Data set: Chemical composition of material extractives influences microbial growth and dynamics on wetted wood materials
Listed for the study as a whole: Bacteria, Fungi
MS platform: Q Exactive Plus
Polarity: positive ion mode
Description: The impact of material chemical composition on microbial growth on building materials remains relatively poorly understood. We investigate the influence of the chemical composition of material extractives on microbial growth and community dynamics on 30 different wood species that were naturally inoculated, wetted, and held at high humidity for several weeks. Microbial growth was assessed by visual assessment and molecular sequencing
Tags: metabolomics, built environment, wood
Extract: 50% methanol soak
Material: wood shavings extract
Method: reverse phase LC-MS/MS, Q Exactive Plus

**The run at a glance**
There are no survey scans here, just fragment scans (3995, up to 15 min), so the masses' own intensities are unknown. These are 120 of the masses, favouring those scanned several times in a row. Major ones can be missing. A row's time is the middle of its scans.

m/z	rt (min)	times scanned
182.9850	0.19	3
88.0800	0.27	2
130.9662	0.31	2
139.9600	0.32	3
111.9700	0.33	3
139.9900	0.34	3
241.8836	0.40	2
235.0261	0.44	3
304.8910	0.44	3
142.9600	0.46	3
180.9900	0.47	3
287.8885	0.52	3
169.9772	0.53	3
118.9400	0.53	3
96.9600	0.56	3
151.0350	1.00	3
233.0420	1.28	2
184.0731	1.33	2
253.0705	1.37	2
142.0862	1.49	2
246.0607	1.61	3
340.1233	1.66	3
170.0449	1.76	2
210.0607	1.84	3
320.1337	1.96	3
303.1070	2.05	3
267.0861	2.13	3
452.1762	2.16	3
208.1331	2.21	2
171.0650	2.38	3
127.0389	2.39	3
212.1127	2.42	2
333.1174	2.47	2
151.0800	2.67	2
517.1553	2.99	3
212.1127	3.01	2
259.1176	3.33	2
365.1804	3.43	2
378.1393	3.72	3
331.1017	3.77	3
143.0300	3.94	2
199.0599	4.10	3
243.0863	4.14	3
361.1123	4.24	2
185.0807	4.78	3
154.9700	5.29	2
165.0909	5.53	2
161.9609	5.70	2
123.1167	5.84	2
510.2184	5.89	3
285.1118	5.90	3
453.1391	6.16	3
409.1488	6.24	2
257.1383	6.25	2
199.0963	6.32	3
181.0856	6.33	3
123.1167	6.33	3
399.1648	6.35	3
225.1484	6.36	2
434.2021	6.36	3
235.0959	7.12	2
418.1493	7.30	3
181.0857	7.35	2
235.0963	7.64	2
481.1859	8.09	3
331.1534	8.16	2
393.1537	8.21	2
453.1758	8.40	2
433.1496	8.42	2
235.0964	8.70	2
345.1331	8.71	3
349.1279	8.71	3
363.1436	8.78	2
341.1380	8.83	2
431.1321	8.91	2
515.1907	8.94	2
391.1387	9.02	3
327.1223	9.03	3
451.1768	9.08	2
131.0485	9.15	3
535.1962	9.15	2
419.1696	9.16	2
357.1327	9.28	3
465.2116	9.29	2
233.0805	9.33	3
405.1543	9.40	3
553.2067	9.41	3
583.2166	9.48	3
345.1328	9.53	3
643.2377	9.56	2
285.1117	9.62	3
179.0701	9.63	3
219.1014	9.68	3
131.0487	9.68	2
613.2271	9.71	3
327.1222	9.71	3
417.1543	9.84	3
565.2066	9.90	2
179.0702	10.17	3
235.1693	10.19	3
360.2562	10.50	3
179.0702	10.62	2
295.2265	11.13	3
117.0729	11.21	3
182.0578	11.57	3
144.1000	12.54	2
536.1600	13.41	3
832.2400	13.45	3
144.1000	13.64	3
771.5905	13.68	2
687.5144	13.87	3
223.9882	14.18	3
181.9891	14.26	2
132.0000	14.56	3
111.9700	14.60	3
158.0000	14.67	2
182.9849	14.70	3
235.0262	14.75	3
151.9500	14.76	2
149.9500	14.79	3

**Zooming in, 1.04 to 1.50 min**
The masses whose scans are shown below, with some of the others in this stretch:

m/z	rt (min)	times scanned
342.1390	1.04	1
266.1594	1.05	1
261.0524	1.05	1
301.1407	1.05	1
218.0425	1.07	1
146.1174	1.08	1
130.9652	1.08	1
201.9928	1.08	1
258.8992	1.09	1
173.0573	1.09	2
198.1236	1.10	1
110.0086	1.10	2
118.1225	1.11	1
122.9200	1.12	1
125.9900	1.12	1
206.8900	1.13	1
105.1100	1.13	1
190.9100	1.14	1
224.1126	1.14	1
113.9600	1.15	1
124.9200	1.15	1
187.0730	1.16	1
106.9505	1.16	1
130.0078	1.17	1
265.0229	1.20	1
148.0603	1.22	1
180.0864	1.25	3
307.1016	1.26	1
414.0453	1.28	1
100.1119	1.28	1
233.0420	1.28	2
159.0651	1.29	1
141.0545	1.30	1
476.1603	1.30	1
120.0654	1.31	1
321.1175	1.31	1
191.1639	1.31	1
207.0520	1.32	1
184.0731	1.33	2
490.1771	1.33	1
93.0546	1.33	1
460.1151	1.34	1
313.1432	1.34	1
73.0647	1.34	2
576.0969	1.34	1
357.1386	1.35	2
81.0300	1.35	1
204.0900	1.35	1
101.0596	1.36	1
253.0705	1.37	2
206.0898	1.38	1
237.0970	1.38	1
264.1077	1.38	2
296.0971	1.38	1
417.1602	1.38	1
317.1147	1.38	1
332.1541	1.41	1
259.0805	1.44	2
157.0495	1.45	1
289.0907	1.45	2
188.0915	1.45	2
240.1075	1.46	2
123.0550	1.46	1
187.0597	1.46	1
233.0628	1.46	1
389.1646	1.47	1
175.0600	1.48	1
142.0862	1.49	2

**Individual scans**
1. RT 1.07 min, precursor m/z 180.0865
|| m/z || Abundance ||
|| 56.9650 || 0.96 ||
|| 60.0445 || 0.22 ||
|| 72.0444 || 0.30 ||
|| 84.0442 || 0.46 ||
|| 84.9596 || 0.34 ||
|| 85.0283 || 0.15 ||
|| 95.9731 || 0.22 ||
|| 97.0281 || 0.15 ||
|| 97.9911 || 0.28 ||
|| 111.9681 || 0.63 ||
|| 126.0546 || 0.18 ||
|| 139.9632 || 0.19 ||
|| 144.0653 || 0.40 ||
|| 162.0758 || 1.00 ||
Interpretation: Ion C6H14NO5+, likely [M+H]+ of C6H13NO5; structure open.
Structure candidates for C6H13NO5 [M+H]+, most likely first:
- 2-amino-3,4,5,6-tetrahydroxyhexanal, NC(C=O)C(O)C(O)C(O)CO (9%)
- Glucosamine, NC1C(O)OC(CO)C(O)C1O (9%)
- something else (82%)
Assigned peaks:
- m/z 60.0445 C2H6NO+ (C4H8O4 lost)
- m/z 72.0444 C3H6NO+ (C3H8O4 lost)
- m/z 84.0442 C4H6NO+
- m/z 85.0283 C4H5O2+
- m/z 97.0281 C5H5O2+
- m/z 126.0546 C6H8NO2+ (3 H2O lost)
- m/z 144.0653 C6H10NO3+ (2 H2O lost)
- m/z 162.0758 C6H12NO4+ (H2O lost)

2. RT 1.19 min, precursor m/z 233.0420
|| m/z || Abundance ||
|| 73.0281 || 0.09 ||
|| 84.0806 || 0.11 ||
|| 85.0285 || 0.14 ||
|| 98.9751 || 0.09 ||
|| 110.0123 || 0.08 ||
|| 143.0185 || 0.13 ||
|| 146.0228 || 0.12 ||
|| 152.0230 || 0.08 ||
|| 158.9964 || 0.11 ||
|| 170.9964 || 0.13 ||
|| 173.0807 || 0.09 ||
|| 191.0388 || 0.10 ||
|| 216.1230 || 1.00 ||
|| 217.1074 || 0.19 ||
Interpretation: By mass alone: 85.0285 C4H5O2+, 84.0806 C5H10N+, 73.0281 C3H5O2+.

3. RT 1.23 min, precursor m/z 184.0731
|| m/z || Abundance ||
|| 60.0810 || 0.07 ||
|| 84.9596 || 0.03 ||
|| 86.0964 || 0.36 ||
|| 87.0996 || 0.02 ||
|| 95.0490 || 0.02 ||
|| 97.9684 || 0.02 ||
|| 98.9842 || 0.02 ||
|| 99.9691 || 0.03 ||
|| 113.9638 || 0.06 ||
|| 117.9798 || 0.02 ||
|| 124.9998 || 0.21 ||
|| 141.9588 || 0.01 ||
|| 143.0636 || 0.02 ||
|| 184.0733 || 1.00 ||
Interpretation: Ion formula C5H15NO4P+; adduct and structure open.
Assigned peaks:
- m/z 60.0810 C3H10N+ (C2H5O4P lost)
- m/z 86.0964 C5H12N+ (H3PO4 lost)
- m/z 98.9842 H4O4P+ (C5H11N lost)
- m/z 124.9998 C2H6O4P+ (C3H9N lost)
- m/z 184.0733 C5H15NO4P+ precursor

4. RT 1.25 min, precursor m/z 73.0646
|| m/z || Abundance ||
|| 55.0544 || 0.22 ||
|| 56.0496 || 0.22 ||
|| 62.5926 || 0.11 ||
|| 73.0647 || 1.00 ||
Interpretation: Ion formula C4H9O+; adduct and structure open. Possibly formed in the source.

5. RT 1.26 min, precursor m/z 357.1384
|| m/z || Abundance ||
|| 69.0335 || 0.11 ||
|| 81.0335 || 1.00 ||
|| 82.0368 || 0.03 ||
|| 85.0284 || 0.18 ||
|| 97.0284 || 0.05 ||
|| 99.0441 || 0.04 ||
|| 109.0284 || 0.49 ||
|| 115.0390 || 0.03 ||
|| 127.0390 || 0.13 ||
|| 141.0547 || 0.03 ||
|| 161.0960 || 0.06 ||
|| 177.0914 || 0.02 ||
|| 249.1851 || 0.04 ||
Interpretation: Ion C13H25O11+, likely [M+H]+ of C13H24O11; structure open.
Assigned peaks:
- m/z 69.0335 C4H5O+
- m/z 81.0335 C5H5O+
- m/z 85.0284 C4H5O2+
- m/z 97.0284 C5H5O2+
- m/z 109.0284 C6H5O2+
- m/z 127.0390 C6H7O3+
- m/z 161.0960 C11H13O+

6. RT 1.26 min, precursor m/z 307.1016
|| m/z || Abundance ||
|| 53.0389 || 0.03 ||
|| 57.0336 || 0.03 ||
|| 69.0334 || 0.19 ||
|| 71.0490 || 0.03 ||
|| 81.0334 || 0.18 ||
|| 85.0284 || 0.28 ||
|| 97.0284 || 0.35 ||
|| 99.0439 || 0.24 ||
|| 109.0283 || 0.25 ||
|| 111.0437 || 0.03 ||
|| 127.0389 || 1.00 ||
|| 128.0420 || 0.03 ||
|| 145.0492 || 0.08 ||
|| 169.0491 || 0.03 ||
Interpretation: Level 3: related to the [M+H]+ ion of 2-methyl-3-[(2S,3R,4S,5S,6R)-3,4,5-trihydroxy-6-(hydroxymethyl)oxan-2-yl]oxypyran-4-one, Cc1occc(=O)c1OC1OC(CO)C(O)C(O)C1O, with +H2O (+18.0106 Da). That gives C12H19O9+. Treat the relationship as a lead only.
Assigned peaks:
- m/z 53.0389 C4H5+
- m/z 57.0336 C3H5O+
- m/z 69.0334 C4H5O+
- m/z 71.0490 C4H7O+
- m/z 81.0334 C5H5O+
- m/z 85.0284 C4H5O2+
- m/z 97.0284 C5H5O2+
- m/z 99.0439 C5H7O2+
- m/z 109.0283 C6H5O2+ (C6H14O7 lost)
- m/z 127.0389 C6H7O3+ (C6H12O6 lost)
- m/z 145.0492 C6H9O4+ (C6H10O5 lost)

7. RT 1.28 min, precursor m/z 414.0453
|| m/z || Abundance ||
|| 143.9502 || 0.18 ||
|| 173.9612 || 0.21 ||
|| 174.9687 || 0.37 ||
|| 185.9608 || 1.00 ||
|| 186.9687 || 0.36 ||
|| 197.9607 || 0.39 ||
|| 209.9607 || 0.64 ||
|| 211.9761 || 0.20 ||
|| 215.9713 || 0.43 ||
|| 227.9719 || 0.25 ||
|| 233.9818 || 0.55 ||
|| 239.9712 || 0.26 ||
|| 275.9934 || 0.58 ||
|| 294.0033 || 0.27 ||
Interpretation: Likely inorganic or metal-containing ion.

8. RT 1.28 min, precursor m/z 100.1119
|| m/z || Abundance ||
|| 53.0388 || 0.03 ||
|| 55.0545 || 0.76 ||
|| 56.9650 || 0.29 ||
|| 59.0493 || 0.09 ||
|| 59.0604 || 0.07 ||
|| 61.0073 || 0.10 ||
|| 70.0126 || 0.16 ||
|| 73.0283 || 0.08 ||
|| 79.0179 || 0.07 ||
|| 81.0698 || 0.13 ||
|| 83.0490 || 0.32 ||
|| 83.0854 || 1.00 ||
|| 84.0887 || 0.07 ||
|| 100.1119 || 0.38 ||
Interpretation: Ion formula C6H14N+; adduct and structure open.
Assigned peaks:
- m/z 55.0545 C4H7+ (C2H7N lost)
- m/z 83.0854 C6H11+ (NH3 lost)
- m/z 100.1119 C6H14N+ precursor

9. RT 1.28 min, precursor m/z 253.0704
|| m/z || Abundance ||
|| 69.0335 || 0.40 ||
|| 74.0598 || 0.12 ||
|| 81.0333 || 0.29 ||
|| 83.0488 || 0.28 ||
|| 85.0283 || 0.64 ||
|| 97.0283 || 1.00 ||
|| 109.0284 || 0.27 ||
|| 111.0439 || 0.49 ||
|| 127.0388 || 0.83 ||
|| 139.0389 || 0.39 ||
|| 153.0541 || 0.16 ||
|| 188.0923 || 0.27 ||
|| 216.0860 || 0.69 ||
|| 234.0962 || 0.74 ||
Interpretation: Tentative composition C12H13O6+.
Assigned peaks:
- m/z 69.0335 C4H5O+ (C8H8O5 lost)
- m/z 81.0333 C5H5O+ (C7H8O5 lost)
- m/z 83.0488 C5H7O+ (C7H6O5 lost)
- m/z 85.0283 C4H5O2+ (C8H8O4 lost)
- m/z 97.0283 C5H5O2+ (C7H8O4 lost)
- m/z 109.0284 C6H5O2+ (C6H8O4 lost)
- m/z 111.0439 C6H7O2+ (C6H6O4 lost)
- m/z 127.0388 C6H7O3+ (C6H6O3 lost)
- m/z 139.0389 C7H7O3+ (C5H6O3 lost)
- m/z 153.0541 C8H9O3+ (C4H4O3 lost)

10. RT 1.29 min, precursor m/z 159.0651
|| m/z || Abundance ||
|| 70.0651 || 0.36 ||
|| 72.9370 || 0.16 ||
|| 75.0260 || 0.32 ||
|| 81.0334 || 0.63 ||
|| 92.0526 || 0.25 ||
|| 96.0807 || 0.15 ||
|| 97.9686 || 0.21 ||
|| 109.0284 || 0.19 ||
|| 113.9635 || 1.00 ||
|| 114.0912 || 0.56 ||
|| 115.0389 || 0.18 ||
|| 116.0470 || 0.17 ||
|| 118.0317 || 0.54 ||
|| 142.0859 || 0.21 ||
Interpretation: By mass alone: 115.0389 C5H7O3+, 96.0807 C6H10N+.

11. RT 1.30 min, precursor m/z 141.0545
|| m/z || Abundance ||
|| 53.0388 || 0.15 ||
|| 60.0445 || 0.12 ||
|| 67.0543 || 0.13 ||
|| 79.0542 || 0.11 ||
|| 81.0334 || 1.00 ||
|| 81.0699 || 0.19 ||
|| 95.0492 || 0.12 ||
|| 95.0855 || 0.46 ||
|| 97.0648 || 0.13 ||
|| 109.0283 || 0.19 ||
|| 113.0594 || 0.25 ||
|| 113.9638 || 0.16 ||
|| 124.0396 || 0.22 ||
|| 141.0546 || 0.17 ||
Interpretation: Ion C7H9O3+, likely [M+H]+ of C7H8O3; structure open.
Assigned peaks:
- m/z 53.0388 C4H5+ (C3H4O3 lost)
- m/z 67.0543 C5H7+ (C2H2O3 lost)
- m/z 79.0542 C6H7+ (CH2O3 lost)
- m/z 81.0334 C5H5O+ (C2H4O2 lost)
- m/z 95.0492 C6H7O+ (CH2O2 lost)
- m/z 97.0648 C6H9O+ (CO2 lost)
- m/z 109.0283 C6H5O2+ (CH4O lost)
- m/z 113.0594 C6H9O2+ (CO lost)
- m/z 141.0546 C7H9O3+ precursor

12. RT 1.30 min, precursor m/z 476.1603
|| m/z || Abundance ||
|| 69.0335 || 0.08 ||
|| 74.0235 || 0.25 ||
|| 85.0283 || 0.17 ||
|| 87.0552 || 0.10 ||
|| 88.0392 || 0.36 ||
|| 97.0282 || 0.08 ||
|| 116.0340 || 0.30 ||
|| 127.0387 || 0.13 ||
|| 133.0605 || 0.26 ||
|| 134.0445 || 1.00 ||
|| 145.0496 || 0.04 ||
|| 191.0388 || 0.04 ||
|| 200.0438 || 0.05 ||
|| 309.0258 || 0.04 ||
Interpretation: By mass alone: 116.0340 C4H6NO3+, 88.0392 C3H6NO2+, 87.0552 C3H7N2O+, 85.0283 C4H5O2+, 74.0235 C2H4NO2+.

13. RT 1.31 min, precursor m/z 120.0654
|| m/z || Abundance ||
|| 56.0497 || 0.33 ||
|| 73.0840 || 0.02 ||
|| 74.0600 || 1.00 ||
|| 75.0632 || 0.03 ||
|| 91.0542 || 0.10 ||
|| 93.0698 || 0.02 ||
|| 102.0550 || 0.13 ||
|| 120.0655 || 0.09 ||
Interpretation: Ion C4H10NO3+, likely [M+H]+ of C4H9NO3; structure open.
Structure candidates for C4H9NO3 [M+H]+, most likely first:
- threonine, CC(O)C(N)C(=O)O (16%)
- something else (84%)
Assigned peaks:
- m/z 56.0497 C3H6N+ (CH2O2 + H2O lost)
- m/z 74.0600 C3H8NO+ (CH2O2 lost)
- m/z 102.0550 C4H8NO2+ (H2O lost)
- m/z 120.0655 C4H10NO3+ precursor

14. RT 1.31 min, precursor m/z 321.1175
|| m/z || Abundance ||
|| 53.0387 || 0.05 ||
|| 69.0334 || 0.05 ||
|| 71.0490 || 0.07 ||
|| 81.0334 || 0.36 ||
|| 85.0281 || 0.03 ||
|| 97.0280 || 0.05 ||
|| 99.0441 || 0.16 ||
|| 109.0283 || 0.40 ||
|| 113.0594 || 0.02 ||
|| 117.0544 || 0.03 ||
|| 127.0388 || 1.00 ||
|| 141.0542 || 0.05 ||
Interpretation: Comes out with scan 5, and together they fit one molecule, C13H24O11, as [M+H]+ there and [M+H-2H2O]+ here. Without that clue: Formula candidates: C13H21O9+ 0.89. Under C13H21O9+: fragment formulas: 141.0542 C7H9O3+, 127.0388 C6H7O3+, 109.0283 C6H5O2+, 99.0441 C5H7O2+, 97.0280 C5H5O2+, 81.0334 C5H5O+, 71.0490 C4H7O+, 69.0334 C4H5O+, 53.0387 C4H5+.

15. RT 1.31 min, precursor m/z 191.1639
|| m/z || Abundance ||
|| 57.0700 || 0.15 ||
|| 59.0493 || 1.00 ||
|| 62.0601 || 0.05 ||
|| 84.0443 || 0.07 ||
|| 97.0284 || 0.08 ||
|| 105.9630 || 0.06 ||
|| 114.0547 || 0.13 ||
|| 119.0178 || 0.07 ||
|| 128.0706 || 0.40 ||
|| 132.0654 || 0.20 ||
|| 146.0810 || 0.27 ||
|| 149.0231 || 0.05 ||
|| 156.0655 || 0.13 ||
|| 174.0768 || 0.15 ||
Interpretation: Ion C10H23O3+, likely [M+H]+ of C10H22O3; structure open. Some main peaks are unassigned, so the spectrum may be mixed.

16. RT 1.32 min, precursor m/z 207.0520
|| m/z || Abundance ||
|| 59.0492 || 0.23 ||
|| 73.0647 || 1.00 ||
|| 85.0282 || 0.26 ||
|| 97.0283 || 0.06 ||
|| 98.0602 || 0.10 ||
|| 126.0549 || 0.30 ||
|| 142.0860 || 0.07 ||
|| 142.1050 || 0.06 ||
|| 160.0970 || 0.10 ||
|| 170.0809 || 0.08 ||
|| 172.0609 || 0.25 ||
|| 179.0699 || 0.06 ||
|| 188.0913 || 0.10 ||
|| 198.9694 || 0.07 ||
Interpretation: By mass alone: 98.0602 C5H8NO+, 85.0282 C4H5O2+, 59.0492 C3H7O+.

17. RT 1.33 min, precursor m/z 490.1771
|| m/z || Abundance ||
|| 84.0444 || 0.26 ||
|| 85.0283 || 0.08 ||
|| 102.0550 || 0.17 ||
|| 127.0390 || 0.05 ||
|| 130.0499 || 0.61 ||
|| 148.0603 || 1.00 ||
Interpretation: Likely magnesium adduct ion: MgC17H30N4O11+.

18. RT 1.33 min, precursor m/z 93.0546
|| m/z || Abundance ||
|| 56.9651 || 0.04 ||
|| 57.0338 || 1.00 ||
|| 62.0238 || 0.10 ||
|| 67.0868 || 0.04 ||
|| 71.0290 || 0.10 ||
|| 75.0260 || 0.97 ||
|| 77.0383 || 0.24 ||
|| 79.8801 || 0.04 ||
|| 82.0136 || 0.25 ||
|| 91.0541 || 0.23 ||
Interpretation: [M+H]+ of C3H8O3; best candidate, uncertain: Glycerol, OCC(O)CO. Some main peaks are unassigned, so the spectrum may be mixed.

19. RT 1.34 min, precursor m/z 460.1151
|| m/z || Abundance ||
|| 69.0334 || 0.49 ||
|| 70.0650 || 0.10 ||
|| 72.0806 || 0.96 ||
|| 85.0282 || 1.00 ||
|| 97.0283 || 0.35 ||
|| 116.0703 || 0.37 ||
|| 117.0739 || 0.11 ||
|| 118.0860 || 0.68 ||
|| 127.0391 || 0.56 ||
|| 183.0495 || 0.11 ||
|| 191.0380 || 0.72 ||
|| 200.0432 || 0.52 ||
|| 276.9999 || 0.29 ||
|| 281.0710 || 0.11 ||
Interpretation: By mass alone: 127.0391 C6H7O3+, 118.0860 C5H12NO2+, 116.0703 C5H10NO2+, 85.0282 C4H5O2+, 72.0806 C4H10N+, 70.0650 C4H8N+.

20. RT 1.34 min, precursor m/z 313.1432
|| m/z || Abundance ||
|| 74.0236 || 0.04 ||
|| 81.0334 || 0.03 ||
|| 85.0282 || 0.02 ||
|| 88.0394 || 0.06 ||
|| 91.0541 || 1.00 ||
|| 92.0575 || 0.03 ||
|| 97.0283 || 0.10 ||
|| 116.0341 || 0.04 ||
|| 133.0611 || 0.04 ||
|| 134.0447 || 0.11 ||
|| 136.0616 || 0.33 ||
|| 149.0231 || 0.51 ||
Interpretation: [M+H]+ of C19H20O4: Benzyl butyl phthalate, CCCCOC(=O)c1ccccc1C(=O)OCc1ccccc1, or an isomer much like it.
Structure candidates for C19H20O4 [M+H]+, most likely first:
- Benzyl butyl phthalate, CCCCOC(=O)c1ccccc1C(=O)OCc1ccccc1 (46%)
- something else (54%)
Assigned peaks:
- m/z 91.0541 C7H7+
- m/z 97.0283 C5H5O2+
- m/z 149.0231 C8H5O3+ (C11H16O lost)

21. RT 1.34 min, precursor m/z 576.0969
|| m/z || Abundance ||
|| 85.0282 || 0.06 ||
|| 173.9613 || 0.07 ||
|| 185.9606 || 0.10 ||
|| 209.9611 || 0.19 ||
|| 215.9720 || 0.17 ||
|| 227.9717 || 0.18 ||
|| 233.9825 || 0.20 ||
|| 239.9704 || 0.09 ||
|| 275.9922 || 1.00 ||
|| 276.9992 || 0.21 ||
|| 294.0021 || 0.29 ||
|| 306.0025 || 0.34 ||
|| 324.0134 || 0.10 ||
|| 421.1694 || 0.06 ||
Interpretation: Formula candidates: C17H28N3O15P2+ 0.33. By mass alone: 85.0282 C4H5O2+.

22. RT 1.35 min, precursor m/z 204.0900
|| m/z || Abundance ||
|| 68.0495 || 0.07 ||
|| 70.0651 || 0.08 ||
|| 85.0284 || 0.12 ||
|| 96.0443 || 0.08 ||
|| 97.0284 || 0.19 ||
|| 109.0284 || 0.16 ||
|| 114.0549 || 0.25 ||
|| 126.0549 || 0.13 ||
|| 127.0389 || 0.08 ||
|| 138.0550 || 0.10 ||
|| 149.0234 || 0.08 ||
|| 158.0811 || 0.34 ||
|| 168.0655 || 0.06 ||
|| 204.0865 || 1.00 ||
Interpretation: By mass alone: 138.0550 C7H8NO2+, 70.0651 C4H8N+, 68.0495 C4H6N+. Commonly read as 70.0651 (proline immonium), though other structures fit.

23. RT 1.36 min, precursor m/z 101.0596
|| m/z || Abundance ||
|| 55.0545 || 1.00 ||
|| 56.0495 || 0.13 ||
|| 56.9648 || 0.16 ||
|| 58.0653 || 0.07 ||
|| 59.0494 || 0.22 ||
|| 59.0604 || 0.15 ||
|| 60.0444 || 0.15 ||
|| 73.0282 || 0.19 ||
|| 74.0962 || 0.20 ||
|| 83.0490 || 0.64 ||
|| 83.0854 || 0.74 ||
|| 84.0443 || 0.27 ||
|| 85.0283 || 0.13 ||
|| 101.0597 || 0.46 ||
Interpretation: Ion C5H9O2+, likely [M+H]+ of C5H8O2; structure open.
Structure candidates for C5H8O2 [M+H]+, most likely first:
- Acetylacetone, CC(=O)CC(C)=O (25%)
- 4-Oxopentanal, CC(=O)CCC=O (11%)
- Glutaraldehyde, O=CCCCC=O (7%)
- 5-valerolactone, O=C1CCCCO1 (6%)
- something else (51%)
Assigned peaks:
- m/z 55.0545 C4H7+ (CH2O2 lost)
- m/z 59.0494 C3H7O+ (C2H2O lost)
- m/z 73.0282 C3H5O2+ (C2H4 lost)
- m/z 83.0490 C5H7O+ (H2O lost)
- m/z 85.0283 C4H5O2+ (CH4 lost)
- m/z 101.0597 C5H9O2+ precursor

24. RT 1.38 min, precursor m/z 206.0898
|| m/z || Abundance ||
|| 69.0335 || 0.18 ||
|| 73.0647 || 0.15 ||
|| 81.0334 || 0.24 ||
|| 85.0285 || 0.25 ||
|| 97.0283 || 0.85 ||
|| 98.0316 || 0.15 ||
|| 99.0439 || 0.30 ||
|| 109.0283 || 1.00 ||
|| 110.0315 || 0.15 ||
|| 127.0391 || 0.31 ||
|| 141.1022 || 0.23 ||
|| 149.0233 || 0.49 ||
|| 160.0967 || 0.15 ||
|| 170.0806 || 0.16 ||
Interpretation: By mass alone: 141.1022 C7H13N2O+, 127.0391 C6H7O3+, 85.0285 C4H5O2+, 69.0335 C4H5O+.

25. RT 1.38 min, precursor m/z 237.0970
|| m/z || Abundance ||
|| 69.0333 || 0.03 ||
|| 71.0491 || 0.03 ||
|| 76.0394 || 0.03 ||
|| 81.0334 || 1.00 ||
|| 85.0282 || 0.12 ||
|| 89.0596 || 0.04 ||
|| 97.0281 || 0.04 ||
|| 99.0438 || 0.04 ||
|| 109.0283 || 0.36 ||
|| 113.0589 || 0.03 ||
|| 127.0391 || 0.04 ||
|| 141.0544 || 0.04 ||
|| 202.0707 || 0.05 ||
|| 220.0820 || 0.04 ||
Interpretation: Ion C9H17O7+, likely [M+H]+ of C9H16O7; structure open.
Structure candidates for C9H16O7 [M+H]+, most likely first:
- COC1C(O)C(O)C(O)C(O)C1OC(C)=O (18%)
- [(3R,6R)-3,4,6-trihydroxy-5-methoxyoxan-2-yl]methyl acetate, COC1C(O)OC(COC(C)=O)C(O)C1O (5%)
- something else (77%)
Assigned peaks:
- m/z 81.0334 C5H5O+
- m/z 85.0282 C4H5O2+ (C5H12O5 lost)
- m/z 97.0281 C5H5O2+
- m/z 109.0283 C6H5O2+
- m/z 127.0391 C6H7O3+

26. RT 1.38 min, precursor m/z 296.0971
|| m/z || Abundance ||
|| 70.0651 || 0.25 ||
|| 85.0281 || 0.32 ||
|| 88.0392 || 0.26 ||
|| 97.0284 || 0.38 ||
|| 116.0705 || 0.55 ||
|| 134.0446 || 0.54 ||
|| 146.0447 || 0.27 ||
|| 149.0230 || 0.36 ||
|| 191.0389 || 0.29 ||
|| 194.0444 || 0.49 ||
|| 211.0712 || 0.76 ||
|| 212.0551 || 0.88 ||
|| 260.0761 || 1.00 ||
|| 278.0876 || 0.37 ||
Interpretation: Ion C10H18NO9+, likely [M+H]+ of C10H17NO9; structure open. Class: Carboxylic acids and derivatives.
Assigned peaks:
- m/z 70.0651 C4H8N+
- m/z 85.0281 C4H5O2+
- m/z 88.0392 C3H6NO2+
- m/z 97.0284 C5H5O2+ (C5H13NO7 lost)
- m/z 116.0705 C5H10NO2+ (C5H8O7 lost)
- m/z 134.0446 C4H8NO4+ (C6H10O5 lost)
- m/z 146.0447 C5H8NO4+ (C5H10O5 lost)
- m/z 149.0230 C8H5O3+
- m/z 194.0444 C9H8NO4+
- m/z 212.0551 C9H10NO5+
- m/z 260.0761 C10H14NO7+ (2 H2O lost)
- m/z 278.0876 C10H16NO8+ (H2O lost)

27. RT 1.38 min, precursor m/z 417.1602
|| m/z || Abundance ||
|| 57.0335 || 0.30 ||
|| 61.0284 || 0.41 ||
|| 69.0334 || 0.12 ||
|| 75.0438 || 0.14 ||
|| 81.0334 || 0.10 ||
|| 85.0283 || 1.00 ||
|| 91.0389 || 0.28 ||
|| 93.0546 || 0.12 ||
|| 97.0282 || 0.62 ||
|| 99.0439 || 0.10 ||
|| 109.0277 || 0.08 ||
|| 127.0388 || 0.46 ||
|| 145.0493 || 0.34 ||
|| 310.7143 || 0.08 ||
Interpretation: Ion C15H29O13+, likely [M+H]+ of C15H28O13; structure open.
Assigned peaks:
- m/z 57.0335 C3H5O+
- m/z 61.0284 C2H5O2+
- m/z 69.0334 C4H5O+
- m/z 75.0438 C3H7O2+
- m/z 81.0334 C5H5O+
- m/z 85.0283 C4H5O2+
- m/z 91.0389 C3H7O3+
- m/z 93.0546 C3H9O3+
- m/z 97.0282 C5H5O2+
- m/z 99.0439 C5H7O2+
- m/z 109.0277 C6H5O2+
- m/z 127.0388 C6H7O3+
- m/z 145.0493 C6H9O4+

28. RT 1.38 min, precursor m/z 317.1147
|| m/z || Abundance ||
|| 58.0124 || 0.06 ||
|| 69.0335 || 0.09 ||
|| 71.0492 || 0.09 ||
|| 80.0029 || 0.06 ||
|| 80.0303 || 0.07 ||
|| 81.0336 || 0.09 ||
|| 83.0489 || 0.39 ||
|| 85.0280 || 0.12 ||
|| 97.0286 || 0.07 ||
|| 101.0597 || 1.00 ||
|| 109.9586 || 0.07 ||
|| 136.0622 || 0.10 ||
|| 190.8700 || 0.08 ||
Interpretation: By mass alone: 101.0597 C5H9O2+, 97.0286 C5H5O2+, 85.0280 C4H5O2+, 81.0336 C5H5O+, 71.0492 C4H7O+.

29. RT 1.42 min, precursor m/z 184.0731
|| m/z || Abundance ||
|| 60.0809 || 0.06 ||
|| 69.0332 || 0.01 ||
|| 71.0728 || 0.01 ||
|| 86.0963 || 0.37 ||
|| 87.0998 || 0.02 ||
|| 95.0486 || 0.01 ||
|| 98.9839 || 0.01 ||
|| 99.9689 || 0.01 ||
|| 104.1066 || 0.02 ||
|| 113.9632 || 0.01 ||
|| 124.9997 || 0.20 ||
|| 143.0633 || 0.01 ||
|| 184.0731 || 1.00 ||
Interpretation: [M]+, C5H15NO4P, C[N+](C)(C)CCOP(=O)(O)O, Phosphocholine [level 2].
Assigned peaks:
- m/z 60.0809 C3H10N+ protonated trimethylamine
- m/z 86.0963 C5H12N+ (H3PO4 lost)
- m/z 98.9839 H4O4P+ (C5H11N lost)
- m/z 104.1066 C5H14NO+ choline
- m/z 124.9997 C2H6O4P+ (C3H9N lost)
- m/z 184.0731 C5H15NO4P+ precursor

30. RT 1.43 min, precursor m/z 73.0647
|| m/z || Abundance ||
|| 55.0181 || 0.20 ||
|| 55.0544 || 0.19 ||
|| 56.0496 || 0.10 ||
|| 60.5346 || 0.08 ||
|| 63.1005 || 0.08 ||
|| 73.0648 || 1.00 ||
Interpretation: Ion formula C4H9O+; adduct and structure open. Possibly formed in the source.

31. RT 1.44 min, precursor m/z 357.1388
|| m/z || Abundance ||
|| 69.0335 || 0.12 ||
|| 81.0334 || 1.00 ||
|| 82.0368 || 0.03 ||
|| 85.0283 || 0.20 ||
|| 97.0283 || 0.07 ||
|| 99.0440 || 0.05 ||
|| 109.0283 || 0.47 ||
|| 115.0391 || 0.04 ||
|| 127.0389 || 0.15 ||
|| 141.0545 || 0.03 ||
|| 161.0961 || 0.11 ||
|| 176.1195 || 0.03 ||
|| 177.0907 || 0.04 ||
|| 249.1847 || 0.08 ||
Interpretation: Ion C13H25O11+, likely [M+H]+ of C13H24O11; structure open.
Assigned peaks:
- m/z 69.0335 C4H5O+
- m/z 81.0334 C5H5O+
- m/z 85.0283 C4H5O2+
- m/z 97.0283 C5H5O2+
- m/z 99.0440 C5H7O2+
- m/z 109.0283 C6H5O2+
- m/z 115.0391 C5H7O3+
- m/z 127.0389 C6H7O3+
- m/z 161.0961 C11H13O+
- m/z 177.0907 C11H13O2+

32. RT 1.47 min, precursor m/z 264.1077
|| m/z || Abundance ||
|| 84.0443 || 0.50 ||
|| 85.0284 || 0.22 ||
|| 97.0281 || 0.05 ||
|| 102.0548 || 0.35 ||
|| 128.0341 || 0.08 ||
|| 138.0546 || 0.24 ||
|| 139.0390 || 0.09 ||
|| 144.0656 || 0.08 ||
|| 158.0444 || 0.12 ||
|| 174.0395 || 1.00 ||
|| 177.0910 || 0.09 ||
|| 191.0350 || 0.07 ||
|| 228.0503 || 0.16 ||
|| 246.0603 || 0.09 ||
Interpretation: Tentative composition C10H18NO7+.
Structure candidates for C10H17NO7 [M+H]+, most likely first:
- O=C1CC(OC2OC(CO)C(O)C(O)C2O)CN1 (16%)
- something else (84%)
Assigned peaks:
- m/z 84.0443 C4H6NO+ (C6H12O6 lost)
- m/z 85.0284 C4H5O2+ (C6H13NO5 lost)
- m/z 97.0281 C5H5O2+ (C5H13NO5 lost)
- m/z 102.0548 C4H8NO2+ (C6H10O5 lost)
- m/z 128.0341 C5H6NO3+ (C5H12O4 lost)
- m/z 138.0546 C7H8NO2+
- m/z 139.0390 C7H7O3+
- m/z 144.0656 C6H10NO3+ (C4H8O4 lost)
- m/z 158.0444 C6H8NO4+ (C4H10O3 lost)
- m/z 174.0395 C6H8NO5+ (C4H10O2 lost)

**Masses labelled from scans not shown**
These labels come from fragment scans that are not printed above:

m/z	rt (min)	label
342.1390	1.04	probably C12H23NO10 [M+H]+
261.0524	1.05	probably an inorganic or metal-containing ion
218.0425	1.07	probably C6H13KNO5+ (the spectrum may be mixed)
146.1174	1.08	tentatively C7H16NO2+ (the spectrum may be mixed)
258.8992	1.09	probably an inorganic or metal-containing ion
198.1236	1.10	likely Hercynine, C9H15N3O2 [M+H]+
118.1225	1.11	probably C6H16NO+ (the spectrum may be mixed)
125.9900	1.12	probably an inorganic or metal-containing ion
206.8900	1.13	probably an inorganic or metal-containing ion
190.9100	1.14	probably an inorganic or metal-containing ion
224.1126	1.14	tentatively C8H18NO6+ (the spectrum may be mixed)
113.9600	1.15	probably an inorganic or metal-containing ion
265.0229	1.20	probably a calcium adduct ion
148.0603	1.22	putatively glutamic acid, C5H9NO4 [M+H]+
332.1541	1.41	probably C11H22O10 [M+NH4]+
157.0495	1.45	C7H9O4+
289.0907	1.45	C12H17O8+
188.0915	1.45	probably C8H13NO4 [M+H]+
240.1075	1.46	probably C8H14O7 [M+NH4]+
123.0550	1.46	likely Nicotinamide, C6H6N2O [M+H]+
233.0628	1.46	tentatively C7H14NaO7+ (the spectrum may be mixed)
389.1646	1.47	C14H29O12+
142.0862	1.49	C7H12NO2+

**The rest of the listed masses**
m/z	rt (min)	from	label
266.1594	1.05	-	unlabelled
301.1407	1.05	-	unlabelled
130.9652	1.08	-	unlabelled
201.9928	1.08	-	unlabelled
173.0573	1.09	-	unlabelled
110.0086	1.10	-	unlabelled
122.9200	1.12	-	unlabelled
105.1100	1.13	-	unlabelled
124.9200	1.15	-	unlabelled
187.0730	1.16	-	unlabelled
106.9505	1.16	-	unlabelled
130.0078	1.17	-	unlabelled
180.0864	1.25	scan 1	probably C6H13NO5 [M+H]+
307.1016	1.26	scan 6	C12H19O9+
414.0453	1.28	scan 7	probably an inorganic or metal-containing ion
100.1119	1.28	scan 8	C6H14N+
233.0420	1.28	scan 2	unlabelled
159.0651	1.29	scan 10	unlabelled
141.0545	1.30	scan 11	probably C7H8O3 [M+H]+
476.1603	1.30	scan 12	unlabelled
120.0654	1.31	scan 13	probably C4H9NO3 [M+H]+
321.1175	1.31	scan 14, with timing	probably [M+H-2H2O]+ of the molecule that gives 357.1386 (C13H24O11)
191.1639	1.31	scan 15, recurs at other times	probably C10H22O3 [M+H]+ (the spectrum may be mixed) (perhaps background, or a peak's tail)
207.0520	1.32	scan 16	unlabelled
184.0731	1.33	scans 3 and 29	putatively Phosphocholine, C5H15NO4P [M]+
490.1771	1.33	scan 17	probably a magnesium adduct ion
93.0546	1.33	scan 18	tentatively Glycerol, C3H8O3 [M+H]+ (the spectrum may be mixed)
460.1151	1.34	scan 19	unlabelled
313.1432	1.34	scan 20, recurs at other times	Benzyl butyl phthalate or an isomer, C19H20O4 [M+H]+, usually a lab contaminant (perhaps background, or a peak's tail)
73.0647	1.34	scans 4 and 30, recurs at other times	probably C4H9O+ (perhaps background, or a peak's tail)
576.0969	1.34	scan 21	unlabelled
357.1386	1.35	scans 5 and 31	probably C13H24O11 [M+H]+
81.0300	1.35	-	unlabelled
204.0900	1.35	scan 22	unlabelled
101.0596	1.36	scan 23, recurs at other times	probably C5H8O2 [M+H]+ (perhaps background, or a peak's tail)
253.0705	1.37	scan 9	tentatively C12H13O6+
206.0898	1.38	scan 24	unlabelled
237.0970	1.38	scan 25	probably C9H16O7 [M+H]+
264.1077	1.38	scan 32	tentatively C10H18NO7+
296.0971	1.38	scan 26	probably C10H17NO9 [M+H]+
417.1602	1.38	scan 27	probably C15H28O13 [M+H]+
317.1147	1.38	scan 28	unlabelled
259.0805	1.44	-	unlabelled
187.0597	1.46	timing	probably [M+H-2H2O]+ of the molecule that gives 240.1075 (C8H14O7)
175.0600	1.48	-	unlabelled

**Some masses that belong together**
- At 1.35 min, 2 masses probably come from one molecule, C13H24O11: 357.1386 [M+H]+ and 321.1175 [M+H-2H2O]+.
- At 1.46 min, 2 masses probably come from one molecule, C8H14O7: 240.1075 [M+NH4]+ and 187.0597 [M+H-2H2O]+.